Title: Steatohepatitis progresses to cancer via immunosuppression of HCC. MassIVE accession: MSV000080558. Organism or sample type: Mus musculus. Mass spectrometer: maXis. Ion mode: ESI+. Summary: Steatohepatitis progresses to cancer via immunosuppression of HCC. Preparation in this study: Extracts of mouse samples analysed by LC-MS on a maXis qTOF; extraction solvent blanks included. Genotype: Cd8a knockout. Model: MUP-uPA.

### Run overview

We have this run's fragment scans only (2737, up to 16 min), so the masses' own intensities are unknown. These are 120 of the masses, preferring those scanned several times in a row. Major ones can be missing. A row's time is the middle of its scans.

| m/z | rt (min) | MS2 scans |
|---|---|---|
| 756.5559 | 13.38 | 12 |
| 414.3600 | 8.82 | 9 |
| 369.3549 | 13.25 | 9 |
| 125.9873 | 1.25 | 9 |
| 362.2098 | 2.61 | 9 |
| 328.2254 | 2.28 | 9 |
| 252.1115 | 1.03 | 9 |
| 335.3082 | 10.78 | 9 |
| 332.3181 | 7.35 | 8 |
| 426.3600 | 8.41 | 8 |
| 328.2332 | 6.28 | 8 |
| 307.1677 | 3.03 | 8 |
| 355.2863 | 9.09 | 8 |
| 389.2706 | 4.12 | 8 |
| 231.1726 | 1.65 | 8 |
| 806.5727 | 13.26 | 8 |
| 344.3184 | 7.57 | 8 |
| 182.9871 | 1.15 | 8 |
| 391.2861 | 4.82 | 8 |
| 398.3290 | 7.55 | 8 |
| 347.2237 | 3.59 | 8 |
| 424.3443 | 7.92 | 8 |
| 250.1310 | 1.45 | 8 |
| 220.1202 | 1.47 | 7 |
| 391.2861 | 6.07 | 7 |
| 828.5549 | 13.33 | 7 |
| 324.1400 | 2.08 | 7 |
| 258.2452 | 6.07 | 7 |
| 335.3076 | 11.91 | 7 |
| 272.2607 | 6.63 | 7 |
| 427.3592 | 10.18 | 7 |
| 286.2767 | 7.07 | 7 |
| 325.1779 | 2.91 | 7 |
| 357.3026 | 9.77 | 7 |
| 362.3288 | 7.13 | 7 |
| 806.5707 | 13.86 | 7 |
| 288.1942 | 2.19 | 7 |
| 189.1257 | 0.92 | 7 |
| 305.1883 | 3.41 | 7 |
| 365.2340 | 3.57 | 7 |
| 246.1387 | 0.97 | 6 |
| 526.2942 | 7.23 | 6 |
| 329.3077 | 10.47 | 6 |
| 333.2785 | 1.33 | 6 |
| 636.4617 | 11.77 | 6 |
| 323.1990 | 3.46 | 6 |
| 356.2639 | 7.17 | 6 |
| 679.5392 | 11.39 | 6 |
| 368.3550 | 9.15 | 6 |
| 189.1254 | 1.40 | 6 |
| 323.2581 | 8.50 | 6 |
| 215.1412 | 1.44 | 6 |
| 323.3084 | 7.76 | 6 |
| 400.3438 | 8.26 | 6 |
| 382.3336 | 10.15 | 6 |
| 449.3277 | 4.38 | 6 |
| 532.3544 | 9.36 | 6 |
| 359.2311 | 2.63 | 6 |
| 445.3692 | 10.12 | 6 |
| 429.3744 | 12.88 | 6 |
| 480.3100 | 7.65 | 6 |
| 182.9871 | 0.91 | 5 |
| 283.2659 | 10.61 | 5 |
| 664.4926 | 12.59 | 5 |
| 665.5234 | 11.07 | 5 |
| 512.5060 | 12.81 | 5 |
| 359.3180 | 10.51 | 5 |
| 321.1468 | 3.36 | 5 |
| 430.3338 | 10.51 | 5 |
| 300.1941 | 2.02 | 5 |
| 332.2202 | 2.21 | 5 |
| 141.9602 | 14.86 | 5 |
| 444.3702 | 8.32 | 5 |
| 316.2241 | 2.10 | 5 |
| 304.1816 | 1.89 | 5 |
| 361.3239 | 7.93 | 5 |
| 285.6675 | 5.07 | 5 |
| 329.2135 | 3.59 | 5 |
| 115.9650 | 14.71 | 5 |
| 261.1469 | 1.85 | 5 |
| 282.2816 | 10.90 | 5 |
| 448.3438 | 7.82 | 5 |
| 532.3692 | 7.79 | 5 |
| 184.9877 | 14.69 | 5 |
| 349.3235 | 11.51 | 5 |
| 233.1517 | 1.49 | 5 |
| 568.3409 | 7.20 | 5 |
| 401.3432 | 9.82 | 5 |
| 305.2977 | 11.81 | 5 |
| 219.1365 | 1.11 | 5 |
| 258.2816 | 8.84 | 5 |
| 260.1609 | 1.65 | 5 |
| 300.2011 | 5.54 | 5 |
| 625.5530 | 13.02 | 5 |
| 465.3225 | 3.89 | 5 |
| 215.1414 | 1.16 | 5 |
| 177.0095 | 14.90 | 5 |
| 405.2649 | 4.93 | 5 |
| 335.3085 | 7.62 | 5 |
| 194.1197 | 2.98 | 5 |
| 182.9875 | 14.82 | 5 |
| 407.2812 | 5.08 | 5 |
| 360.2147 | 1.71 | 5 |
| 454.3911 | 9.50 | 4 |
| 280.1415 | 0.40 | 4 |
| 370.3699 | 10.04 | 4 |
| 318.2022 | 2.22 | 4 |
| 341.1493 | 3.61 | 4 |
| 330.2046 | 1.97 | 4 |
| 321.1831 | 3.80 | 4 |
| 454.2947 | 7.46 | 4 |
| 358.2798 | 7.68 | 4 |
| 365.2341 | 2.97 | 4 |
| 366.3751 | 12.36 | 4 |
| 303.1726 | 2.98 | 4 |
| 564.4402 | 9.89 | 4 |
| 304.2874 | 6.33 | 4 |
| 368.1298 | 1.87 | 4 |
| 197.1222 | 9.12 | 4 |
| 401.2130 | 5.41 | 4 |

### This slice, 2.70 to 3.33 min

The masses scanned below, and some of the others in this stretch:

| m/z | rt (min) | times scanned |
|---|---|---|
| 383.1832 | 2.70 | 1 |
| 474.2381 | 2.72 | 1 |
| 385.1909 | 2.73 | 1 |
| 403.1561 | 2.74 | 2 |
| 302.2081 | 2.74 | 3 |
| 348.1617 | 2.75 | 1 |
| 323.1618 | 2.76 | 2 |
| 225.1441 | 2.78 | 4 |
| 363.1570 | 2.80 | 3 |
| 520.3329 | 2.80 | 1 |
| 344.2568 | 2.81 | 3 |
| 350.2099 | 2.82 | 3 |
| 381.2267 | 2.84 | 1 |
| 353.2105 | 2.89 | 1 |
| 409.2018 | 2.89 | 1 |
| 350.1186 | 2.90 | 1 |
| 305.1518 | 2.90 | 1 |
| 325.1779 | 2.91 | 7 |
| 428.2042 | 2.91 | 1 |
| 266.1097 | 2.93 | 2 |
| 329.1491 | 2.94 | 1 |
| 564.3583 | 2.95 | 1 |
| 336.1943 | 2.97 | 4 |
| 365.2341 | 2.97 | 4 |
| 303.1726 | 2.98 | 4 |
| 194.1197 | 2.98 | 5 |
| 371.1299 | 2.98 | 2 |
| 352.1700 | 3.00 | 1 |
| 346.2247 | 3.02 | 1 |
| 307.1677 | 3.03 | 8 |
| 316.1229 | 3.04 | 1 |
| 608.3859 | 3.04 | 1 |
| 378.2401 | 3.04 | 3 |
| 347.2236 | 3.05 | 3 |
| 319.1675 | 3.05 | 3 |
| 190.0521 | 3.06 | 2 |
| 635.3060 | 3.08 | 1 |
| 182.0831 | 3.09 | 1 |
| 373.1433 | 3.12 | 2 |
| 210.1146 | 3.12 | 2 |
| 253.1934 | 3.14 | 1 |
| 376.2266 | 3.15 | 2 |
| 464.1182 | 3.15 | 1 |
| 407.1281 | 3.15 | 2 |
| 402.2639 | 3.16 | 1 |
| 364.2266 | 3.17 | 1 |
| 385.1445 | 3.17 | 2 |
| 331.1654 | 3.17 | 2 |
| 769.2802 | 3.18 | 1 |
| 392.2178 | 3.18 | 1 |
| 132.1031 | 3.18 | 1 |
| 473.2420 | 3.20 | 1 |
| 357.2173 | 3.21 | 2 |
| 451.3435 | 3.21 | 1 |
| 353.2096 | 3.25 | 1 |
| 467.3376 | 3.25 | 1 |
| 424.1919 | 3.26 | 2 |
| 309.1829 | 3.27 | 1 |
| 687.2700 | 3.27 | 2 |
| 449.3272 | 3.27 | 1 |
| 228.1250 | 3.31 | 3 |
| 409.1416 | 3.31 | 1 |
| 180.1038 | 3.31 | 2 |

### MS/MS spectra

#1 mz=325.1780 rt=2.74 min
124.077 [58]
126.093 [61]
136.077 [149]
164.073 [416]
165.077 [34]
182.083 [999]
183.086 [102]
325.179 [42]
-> Tentative composition C16H25N2O5+. This ion alone may not settle the call. Estimated probability 0.67.
Fragment ions:
- m/z 325.179 precursor
- m/z 182.083 C9H12NO3+
- m/z 164.073 C9H10NO2+
- m/z 136.077 C8H10NO+
- m/z 126.093 C7H12NO+
- m/z 124.077 C7H10NO+

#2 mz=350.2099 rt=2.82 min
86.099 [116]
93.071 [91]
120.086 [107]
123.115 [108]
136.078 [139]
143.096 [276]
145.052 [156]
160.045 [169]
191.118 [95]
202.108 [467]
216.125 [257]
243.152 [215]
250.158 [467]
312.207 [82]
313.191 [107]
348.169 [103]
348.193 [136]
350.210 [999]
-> Ion C18H28N3O4+, likely [M+H]+ of C18H27N3O4; structure open. A better scan would help confirm this. Estimated probability 0.77.
Candidates for C18H27N3O4 [M+H]+, with the chance of each:
- Ala-Phe-Leu, CC(C)CC(NC(=O)C(Cc1ccccc1)NC(=O)C(C)N)C(=O)O (11%)
- Phe-Ala-Leu, CC(C)CC(NC(=O)C(C)NC(=O)C(N)Cc1ccccc1)C(=O)O (5%)
- Leu-Ala-Phe, CC(C)CC(N)C(=O)NC(C)C(=O)NC(Cc1ccccc1)C(=O)O (4%)
- Phe-Leu-Ala, CC(C)CC(NC(=O)C(N)Cc1ccccc1)C(=O)NC(C)C(=O)O (3%)
- Phe-Ala-Ile, CCC(C)C(NC(=O)C(C)NC(=O)C(N)Cc1ccccc1)C(=O)O (3%)
- not listed (74%)
Fragment ions:
- m/z 350.210 precursor
- m/z 250.158 C13H20N3O2+
- m/z 243.152 C15H19N2O+
- m/z 216.125 C10H18NO4+
- m/z 202.108 C9H16NO4+
- m/z 191.118 C11H15N2O+
- m/z 145.052 C6H9O4+
- m/z 136.078 C8H10NO+
- m/z 93.071 C7H9+
- m/z 86.099 C5H12N+

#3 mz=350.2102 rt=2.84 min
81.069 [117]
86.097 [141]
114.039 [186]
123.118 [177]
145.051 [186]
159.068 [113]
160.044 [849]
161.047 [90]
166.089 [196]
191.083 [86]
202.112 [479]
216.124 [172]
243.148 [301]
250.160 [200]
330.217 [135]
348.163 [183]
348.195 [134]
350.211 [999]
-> Tentative composition C18H28N3O4+. A better scan would help confirm this. Estimated probability 0.73.
Candidates for C18H27N3O4 [M+H]+, with the chance of each:
- Leu-Ala-Phe, CC(C)CC(N)C(=O)NC(C)C(=O)NC(Cc1ccccc1)C(=O)O (6%)
- Ala-Leu-Phe, CC(C)CC(NC(=O)C(C)N)C(=O)NC(Cc1ccccc1)C(=O)O (5%)
- Ala-Ile-Phe, CCC(C)C(NC(=O)C(C)N)C(=O)NC(Cc1ccccc1)C(=O)O (5%)
- Ile-Ala-Phe, CCC(C)C(N)C(=O)NC(C)C(=O)NC(Cc1ccccc1)C(=O)O (4%)
- not listed (80%)
Fragment ions:
- m/z 350.211 precursor
- m/z 250.160 C13H20N3O2+
- m/z 216.124 C10H18NO4+
- m/z 191.083 C10H11N2O2+
- m/z 166.089 C9H12NO2+
- m/z 159.068 C7H11O4+
- m/z 145.051 C6H9O4+
- m/z 123.118 C9H15+
- m/z 86.097 C5H12N+

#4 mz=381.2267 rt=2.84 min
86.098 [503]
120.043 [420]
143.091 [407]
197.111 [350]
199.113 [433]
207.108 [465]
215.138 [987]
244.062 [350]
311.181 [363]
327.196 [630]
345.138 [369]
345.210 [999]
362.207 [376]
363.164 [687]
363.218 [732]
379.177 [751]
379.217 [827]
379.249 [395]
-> Neutral losses: H2O to 363.218, 2 H2O to 345.210, 3 H2O to 327.196. Small ions: 86.098 C5H12N+. Formula: undetermined. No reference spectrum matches.

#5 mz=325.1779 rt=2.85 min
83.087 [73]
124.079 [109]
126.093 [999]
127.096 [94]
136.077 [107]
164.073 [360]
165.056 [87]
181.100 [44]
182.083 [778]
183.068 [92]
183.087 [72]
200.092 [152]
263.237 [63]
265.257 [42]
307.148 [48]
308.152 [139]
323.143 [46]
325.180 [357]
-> Tentative composition C16H25N2O5+. Estimated probability 0.58.
Fragment ions:
- m/z 325.180 precursor
- m/z 308.152 C16H22NO5+ loss of NH3
- m/z 200.092 C9H14NO4+
- m/z 183.068 C9H11O4+
- m/z 182.083 C9H12NO3+
- m/z 165.056 C9H9O3+
- m/z 164.073 C9H10NO2+
- m/z 136.077 C8H10NO+
- m/z 126.093 C7H12NO+
- m/z 83.087 C6H11+

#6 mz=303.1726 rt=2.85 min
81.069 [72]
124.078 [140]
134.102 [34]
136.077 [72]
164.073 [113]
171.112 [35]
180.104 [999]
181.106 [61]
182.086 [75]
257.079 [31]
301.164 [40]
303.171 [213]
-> Ion C17H23N2O3+, likely [M+H]+ of C17H22N2O3; structure open. Estimated probability 0.73.
Fragment ions:
- m/z 180.104 C10H14NO2+
- m/z 164.073 C9H10NO2+
- m/z 136.077 C8H10NO+
- m/z 124.078 C7H10NO+
- m/z 81.069 C6H9+

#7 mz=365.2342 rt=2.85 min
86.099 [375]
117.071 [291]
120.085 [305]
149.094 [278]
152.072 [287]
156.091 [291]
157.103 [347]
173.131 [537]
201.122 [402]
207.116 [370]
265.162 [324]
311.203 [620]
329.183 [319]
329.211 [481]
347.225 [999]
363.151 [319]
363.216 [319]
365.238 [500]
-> Tentative composition C21H33O5+.

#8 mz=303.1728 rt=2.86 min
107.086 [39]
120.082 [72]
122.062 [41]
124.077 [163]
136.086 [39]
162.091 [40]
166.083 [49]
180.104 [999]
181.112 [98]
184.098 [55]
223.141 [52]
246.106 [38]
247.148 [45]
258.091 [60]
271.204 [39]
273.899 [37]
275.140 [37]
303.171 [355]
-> Ion C17H23N2O3+, likely [M+H]+ of C17H22N2O3; structure open. A better scan would help confirm this. Estimated probability 0.77.
Fragment ions:
- m/z 303.171 precursor
- m/z 247.148 C14H19N2O2+ loss of C3H4O
- m/z 184.098 C9H14NO3+
- m/z 180.104 C10H14NO2+
- m/z 162.091 C10H12NO+
- m/z 124.077 C7H10NO+
- m/z 122.062 C7H8NO+
- m/z 120.082 C8H10N+

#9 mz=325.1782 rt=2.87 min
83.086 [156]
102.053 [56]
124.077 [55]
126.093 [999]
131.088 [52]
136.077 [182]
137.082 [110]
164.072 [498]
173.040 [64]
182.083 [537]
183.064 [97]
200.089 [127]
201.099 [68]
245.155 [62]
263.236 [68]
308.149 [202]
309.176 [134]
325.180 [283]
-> Tentative composition C16H25N2O5+. This spectrum alone may not be enough to confirm it. Estimated probability 0.70.
Fragment ions:
- m/z 325.180 precursor
- m/z 308.149 C16H22NO5+ loss of NH3
- m/z 182.083 C9H12NO3+
- m/z 164.072 C9H10NO2+
- m/z 137.082 C5H13O4+
- m/z 136.077 C8H10NO+
- m/z 131.088 C10H11+
- m/z 126.093 C7H12NO+
- m/z 124.077 C7H10NO+
- m/z 83.086 C6H11+

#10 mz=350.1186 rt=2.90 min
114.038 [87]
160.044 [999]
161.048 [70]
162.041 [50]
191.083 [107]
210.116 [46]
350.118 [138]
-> Ion C16H20N3O4S+, likely [M+H]+ of C16H19N3O4S; structure open. Estimated probability 0.97.
Fragment ions:
- m/z 350.118 precursor
- m/z 191.083 C10H11N2O2+
- m/z 160.044 C6H10NO2S+
- m/z 114.038 C5H8NS+

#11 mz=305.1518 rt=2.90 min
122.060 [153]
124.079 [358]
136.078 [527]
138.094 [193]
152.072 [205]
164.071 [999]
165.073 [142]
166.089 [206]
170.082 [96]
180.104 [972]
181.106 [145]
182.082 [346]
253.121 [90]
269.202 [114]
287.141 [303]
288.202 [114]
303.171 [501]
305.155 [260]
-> Tentative composition C16H21N2O4+. Estimated probability 0.57.
Fragment ions:
- m/z 305.155 precursor
- m/z 287.141 C16H19N2O3+ loss of H2O
- m/z 253.121 C12H17N2O4+ loss of C4H4
- m/z 182.082 C9H12NO3+
- m/z 180.104 C10H14NO2+
- m/z 170.082 C8H12NO3+
- m/z 166.089 C9H12NO2+
- m/z 164.071 C9H10NO2+
- m/z 152.072 C8H10NO2+
- m/z 138.094 C8H12NO+
- m/z 136.078 C8H10NO+
- m/z 122.060 C7H8NO+

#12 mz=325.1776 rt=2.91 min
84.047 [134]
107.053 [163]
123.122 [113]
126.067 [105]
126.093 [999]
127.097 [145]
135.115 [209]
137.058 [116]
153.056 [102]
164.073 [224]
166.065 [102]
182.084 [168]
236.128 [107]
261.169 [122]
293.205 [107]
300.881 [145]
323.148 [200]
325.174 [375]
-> Tentative composition C16H25N2O5+. A better scan would help confirm this. Estimated probability 0.72.
Fragment ions:
- m/z 236.128 C13H18NO3+ loss of C3H7NO2
- m/z 182.084 C9H12NO3+
- m/z 164.073 C9H10NO2+
- m/z 153.056 C8H9O3+
- m/z 137.058 C3H9N2O4+
- m/z 135.115 C5H15N2O2+
- m/z 126.093 C7H12NO+

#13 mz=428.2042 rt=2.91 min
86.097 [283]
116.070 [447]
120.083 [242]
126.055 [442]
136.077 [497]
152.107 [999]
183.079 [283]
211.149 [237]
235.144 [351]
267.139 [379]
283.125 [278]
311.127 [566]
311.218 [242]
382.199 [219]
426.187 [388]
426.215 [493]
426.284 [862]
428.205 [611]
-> Neutral losses: CH2O2 to 382.199. Small ions: 86.097 C5H12N+. Formula: undetermined. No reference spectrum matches.

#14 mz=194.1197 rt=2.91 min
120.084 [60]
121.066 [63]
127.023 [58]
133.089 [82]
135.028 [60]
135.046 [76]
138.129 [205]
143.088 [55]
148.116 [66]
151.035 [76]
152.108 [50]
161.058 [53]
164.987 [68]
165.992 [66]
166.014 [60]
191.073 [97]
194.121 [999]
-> Tentative composition C11H16NO2+.

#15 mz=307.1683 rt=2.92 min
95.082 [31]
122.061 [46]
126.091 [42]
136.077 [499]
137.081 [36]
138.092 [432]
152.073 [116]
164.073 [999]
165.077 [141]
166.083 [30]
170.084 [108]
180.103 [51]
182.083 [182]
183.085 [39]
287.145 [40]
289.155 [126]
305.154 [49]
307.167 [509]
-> Tentative composition C16H23N2O4+. A better scan would help confirm this. Estimated probability 0.82.
Fragment ions:
- m/z 307.167 precursor
- m/z 289.155 C16H21N2O3+ loss of H2O
- m/z 182.083 C9H12NO3+
- m/z 180.103 C10H14NO2+
- m/z 170.084 C8H12NO3+
- m/z 164.073 C9H10NO2+
- m/z 152.073 C8H10NO2+
- m/z 138.092 C8H12NO+
- m/z 136.077 C8H10NO+
- m/z 126.091 C7H12NO+
- m/z 122.061 C7H8NO+

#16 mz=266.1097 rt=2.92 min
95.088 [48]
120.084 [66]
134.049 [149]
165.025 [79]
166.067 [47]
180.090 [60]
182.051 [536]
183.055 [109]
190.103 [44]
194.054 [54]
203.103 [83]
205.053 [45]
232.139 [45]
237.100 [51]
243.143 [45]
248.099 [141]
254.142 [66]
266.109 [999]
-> [M+H]+ of C11H15N5OS; best candidate, uncertain: CSc1nc(NCC=C(C)CO)c2[nH]cnc2n1. Estimated probability 0.68.
Candidates for C11H15N5OS [M+H]+, with the chance of each:
- CSc1nc(NCC=C(C)CO)c2[nH]cnc2n1 (68%)
- not listed (32%)
Fragment ions:
- m/z 266.109 precursor
- m/z 248.099 C11H14N5S+ loss of H2O
- m/z 182.051 C6H8N5S+ loss of C5H8O
- m/z 180.090 C7H10N5O+ loss of C4H6S
- m/z 165.025 C6H5N4S+
- m/z 95.088 C7H11+

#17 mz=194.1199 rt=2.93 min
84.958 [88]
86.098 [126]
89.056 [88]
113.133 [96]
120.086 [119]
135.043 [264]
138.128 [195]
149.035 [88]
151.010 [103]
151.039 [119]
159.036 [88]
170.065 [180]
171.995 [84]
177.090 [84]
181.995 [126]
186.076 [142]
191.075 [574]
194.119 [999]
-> Tentative composition C11H16NO2+. A better scan would help confirm this.

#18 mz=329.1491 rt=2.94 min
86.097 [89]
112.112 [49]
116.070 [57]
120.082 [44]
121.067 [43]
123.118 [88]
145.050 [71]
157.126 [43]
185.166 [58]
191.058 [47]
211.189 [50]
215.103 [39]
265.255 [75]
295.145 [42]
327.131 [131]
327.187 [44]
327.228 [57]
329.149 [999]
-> The ion is C16H22N2NaO4+. This ion alone may not settle the call.

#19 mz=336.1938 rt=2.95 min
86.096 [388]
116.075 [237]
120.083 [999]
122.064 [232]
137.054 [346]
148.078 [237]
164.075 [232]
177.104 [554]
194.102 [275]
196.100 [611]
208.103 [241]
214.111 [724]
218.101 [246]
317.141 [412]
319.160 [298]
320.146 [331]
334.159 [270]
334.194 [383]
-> [M+H]+ of C17H25N3O4; a weak lead is Gly-Leu-Phe, CC(C)CC(NC(=O)CN)C(=O)NC(Cc1ccccc1)C(=O)O or something close to it. A better scan would help confirm this. Estimated probability 0.51.
Fragment ions:
- m/z 214.111 C10H16NO4+
- m/z 196.100 C10H14NO3+
- m/z 177.104 C10H13N2O+
- m/z 148.078 C9H10NO+
- m/z 120.083 C8H10N+
- m/z 86.096 C5H12N+

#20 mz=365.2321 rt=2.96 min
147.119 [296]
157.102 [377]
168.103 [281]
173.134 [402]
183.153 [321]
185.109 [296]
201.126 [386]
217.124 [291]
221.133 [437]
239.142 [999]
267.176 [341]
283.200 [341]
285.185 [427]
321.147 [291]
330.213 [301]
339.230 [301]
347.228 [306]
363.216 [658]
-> Formula: undetermined. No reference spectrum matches.

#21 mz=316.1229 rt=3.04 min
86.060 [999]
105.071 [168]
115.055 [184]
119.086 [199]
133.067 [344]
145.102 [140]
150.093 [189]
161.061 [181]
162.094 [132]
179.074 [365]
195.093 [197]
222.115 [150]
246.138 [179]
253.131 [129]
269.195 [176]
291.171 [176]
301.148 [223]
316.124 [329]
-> Small ions: 86.060 C4H8NO+. Candidate ion formulas, none certain: C14H22NO5S+ 0.28. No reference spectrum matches.

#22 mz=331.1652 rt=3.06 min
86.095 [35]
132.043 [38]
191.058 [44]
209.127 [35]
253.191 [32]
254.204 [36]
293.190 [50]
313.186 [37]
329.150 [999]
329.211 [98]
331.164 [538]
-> Candidate ion formulas, none certain: C18H23N2O4+ 0.12. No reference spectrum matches.

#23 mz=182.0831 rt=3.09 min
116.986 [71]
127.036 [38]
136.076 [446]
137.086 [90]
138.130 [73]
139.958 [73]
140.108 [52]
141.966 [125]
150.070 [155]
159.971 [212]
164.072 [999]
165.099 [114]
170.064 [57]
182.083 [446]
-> Ion C9H12NO3+, likely [M+H]+ of C9H11NO3; structure open. Estimated probability 0.94.
Fragment ions:
- m/z 182.083 precursor
- m/z 164.072 C9H10NO2+ loss of H2O
- m/z 136.076 C8H10NO+ loss of CH2O2

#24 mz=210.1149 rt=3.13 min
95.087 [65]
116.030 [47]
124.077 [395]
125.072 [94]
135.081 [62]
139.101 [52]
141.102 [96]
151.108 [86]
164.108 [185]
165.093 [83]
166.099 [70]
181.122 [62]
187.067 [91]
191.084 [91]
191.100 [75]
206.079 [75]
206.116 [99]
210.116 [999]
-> Ion C11H16NO3+, likely [M+H]+ of C11H15NO3; structure open. A better scan would help confirm this. Estimated probability 0.71.
Fragment ions:
- m/z 210.116 precursor
- m/z 165.093 C10H13O2+ loss of CH3NO
- m/z 164.108 C10H14NO+ loss of CH2O2
- m/z 135.081 C9H11O+ loss of C2H5NO2
- m/z 124.077 C7H10NO+ loss of C4H6O2
- m/z 95.087 C7H11+

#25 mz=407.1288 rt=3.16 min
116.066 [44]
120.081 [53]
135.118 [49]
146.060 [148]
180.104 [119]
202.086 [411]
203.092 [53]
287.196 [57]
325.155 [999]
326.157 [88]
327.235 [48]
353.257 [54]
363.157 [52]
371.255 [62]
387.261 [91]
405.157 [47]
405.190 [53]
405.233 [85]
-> Candidate ion formulas, none certain: C19H23N2O6S+ 0.14. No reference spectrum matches.

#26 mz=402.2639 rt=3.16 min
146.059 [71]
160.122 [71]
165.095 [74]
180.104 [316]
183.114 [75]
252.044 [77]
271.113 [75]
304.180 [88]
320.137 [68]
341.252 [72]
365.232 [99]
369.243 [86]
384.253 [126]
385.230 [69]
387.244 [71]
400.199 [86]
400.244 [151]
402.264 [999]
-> Neutral losses: H2O to 384.253. Formula: undetermined. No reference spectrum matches.

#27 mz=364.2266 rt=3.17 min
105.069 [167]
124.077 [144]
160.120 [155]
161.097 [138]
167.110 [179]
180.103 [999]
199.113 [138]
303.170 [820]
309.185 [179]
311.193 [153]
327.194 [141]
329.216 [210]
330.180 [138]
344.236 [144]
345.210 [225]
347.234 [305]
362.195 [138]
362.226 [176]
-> Tentative composition C17H31N3NaO4+. This ion alone may not settle the call. Estimated probability 0.77.
Fragment ions:
- m/z 311.193 C14H28N2NaO4+ loss of C3H3N
- m/z 309.185 C16H25N2O4+
- m/z 303.170 C15H24N2NaO3+ loss of C2H7NO
- m/z 124.077 C7H10NO+

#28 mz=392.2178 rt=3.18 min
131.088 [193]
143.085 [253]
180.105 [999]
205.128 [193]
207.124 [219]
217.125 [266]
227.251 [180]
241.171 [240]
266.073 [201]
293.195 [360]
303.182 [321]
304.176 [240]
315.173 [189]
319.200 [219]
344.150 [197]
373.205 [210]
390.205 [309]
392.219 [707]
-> Tentative composition C18H31N3NaO5+. This ion alone may not settle the call. Estimated probability 0.51.
Fragment ions:
- m/z 392.219 precursor
- m/z 319.200 C16H28N2NaO3+ loss of C2H3NO2
- m/z 217.125 C14H17O2+
- m/z 207.124 C9H19O5+
- m/z 180.105 C10H14NO2+
- m/z 131.088 C10H11+

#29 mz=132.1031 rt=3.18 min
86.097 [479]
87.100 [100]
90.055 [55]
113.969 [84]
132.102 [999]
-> [M+H]+ of C6H13NO2; a weak lead is Leucine, CC(C)CC(N)C(=O)O or something close to it. Estimated probability 0.61. Class: Carboxylic acids and derivatives.
Fragment ions:
- m/z 132.102 precursor
- m/z 90.055 C3H8NO2+ loss of C3H6
- m/z 86.097 C5H12N+ loss of CH2O2

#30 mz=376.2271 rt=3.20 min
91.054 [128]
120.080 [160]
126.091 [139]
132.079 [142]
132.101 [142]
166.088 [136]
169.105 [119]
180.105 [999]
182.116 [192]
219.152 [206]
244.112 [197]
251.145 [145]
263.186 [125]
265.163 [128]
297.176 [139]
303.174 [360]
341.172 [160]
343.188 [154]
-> Tentative composition C20H30N3O4+. A better scan would help confirm this. Estimated probability 0.81.
Fragment ions:
- m/z 303.174 C17H23N2O3+ loss of C3H7NO
- m/z 265.163 C19H21O+
- m/z 251.145 C18H19O+
- m/z 219.152 C13H19N2O+
- m/z 182.116 C5H16N3O4+
- m/z 180.105 C10H14NO2+
- m/z 166.088 C9H12NO2+
- m/z 126.091 C7H12NO+
- m/z 91.054 C7H7+

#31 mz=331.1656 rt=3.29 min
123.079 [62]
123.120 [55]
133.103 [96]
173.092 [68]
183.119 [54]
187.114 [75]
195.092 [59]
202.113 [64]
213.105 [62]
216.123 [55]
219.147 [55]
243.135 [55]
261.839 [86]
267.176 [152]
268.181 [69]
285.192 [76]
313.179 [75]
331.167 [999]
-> Tentative composition C16H24N2NaO4+. This ion alone may not settle the call. Estimated probability 0.88.
Fragment ions:
- m/z 331.167 precursor
- m/z 219.147 C11H20N2NaO+
- m/z 213.105 C13H13N2O+
- m/z 187.114 C13H15O+
- m/z 183.119 C14H15+
- m/z 133.103 C10H13+

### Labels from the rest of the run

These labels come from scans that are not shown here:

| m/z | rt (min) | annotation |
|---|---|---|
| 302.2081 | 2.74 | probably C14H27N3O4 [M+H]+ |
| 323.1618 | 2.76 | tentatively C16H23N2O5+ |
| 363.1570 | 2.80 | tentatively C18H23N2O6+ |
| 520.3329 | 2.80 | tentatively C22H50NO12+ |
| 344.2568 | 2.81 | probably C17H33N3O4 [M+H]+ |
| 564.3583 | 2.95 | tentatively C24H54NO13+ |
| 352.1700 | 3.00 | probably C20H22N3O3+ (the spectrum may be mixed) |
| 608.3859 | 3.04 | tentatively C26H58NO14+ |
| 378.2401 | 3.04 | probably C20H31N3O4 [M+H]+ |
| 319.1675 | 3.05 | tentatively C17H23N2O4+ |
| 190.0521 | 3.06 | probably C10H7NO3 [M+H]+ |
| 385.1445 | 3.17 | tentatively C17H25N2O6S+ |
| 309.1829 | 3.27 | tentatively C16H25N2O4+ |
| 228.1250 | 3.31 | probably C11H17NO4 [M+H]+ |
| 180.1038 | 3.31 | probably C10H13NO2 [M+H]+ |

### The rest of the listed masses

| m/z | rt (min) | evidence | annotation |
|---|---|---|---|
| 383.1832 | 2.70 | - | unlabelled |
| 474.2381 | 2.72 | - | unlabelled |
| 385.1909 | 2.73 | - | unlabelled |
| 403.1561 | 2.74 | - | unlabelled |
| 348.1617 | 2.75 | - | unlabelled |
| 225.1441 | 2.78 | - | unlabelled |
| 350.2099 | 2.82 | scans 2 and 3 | probably C18H27N3O4 [M+H]+ |
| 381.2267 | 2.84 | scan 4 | unlabelled |
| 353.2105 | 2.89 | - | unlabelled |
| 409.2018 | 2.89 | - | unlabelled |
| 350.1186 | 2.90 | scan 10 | probably C16H19N3O4S [M+H]+ |
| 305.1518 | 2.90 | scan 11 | tentatively C16H21N2O4+ |
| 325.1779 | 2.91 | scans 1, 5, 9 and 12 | tentatively C16H25N2O5+ |
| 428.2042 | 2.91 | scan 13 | unlabelled |
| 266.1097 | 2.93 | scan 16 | tentatively CSc1nc(NCC=C(C)CO)c2[nH]cnc2n1, C11H15N5OS [M+H]+ |
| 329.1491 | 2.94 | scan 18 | probably C16H22N2NaO4+ |
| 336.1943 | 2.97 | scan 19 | tentatively Gly-Leu-Phe or an isomer, C17H25N3O4 [M+H]+ |
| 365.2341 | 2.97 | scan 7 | tentatively C21H33O5+ |
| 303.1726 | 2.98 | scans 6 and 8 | probably C17H22N2O3 [M+H]+ |
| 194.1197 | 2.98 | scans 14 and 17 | tentatively C11H16NO2+ |
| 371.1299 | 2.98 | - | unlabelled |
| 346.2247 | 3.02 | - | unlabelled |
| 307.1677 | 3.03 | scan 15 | tentatively C16H23N2O4+ |
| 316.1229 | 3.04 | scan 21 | unlabelled |
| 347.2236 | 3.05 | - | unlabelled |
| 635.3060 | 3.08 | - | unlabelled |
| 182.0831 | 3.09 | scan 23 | probably C9H11NO3 [M+H]+ |
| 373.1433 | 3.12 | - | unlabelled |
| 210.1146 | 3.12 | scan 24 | probably C11H15NO3 [M+H]+ |
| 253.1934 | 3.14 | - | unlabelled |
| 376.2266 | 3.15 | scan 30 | tentatively C20H30N3O4+ |
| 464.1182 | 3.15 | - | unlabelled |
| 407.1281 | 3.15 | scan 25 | unlabelled |
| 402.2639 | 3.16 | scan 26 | unlabelled |
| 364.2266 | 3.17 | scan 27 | tentatively C17H31N3NaO4+ |
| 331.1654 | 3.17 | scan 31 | tentatively C16H24N2NaO4+ |
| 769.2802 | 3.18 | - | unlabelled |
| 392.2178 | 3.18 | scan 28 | tentatively C18H31N3NaO5+ |
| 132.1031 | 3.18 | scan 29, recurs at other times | tentatively Leucine or an isomer, C6H13NO2 [M+H]+ (perhaps background, or a peak's tail) |
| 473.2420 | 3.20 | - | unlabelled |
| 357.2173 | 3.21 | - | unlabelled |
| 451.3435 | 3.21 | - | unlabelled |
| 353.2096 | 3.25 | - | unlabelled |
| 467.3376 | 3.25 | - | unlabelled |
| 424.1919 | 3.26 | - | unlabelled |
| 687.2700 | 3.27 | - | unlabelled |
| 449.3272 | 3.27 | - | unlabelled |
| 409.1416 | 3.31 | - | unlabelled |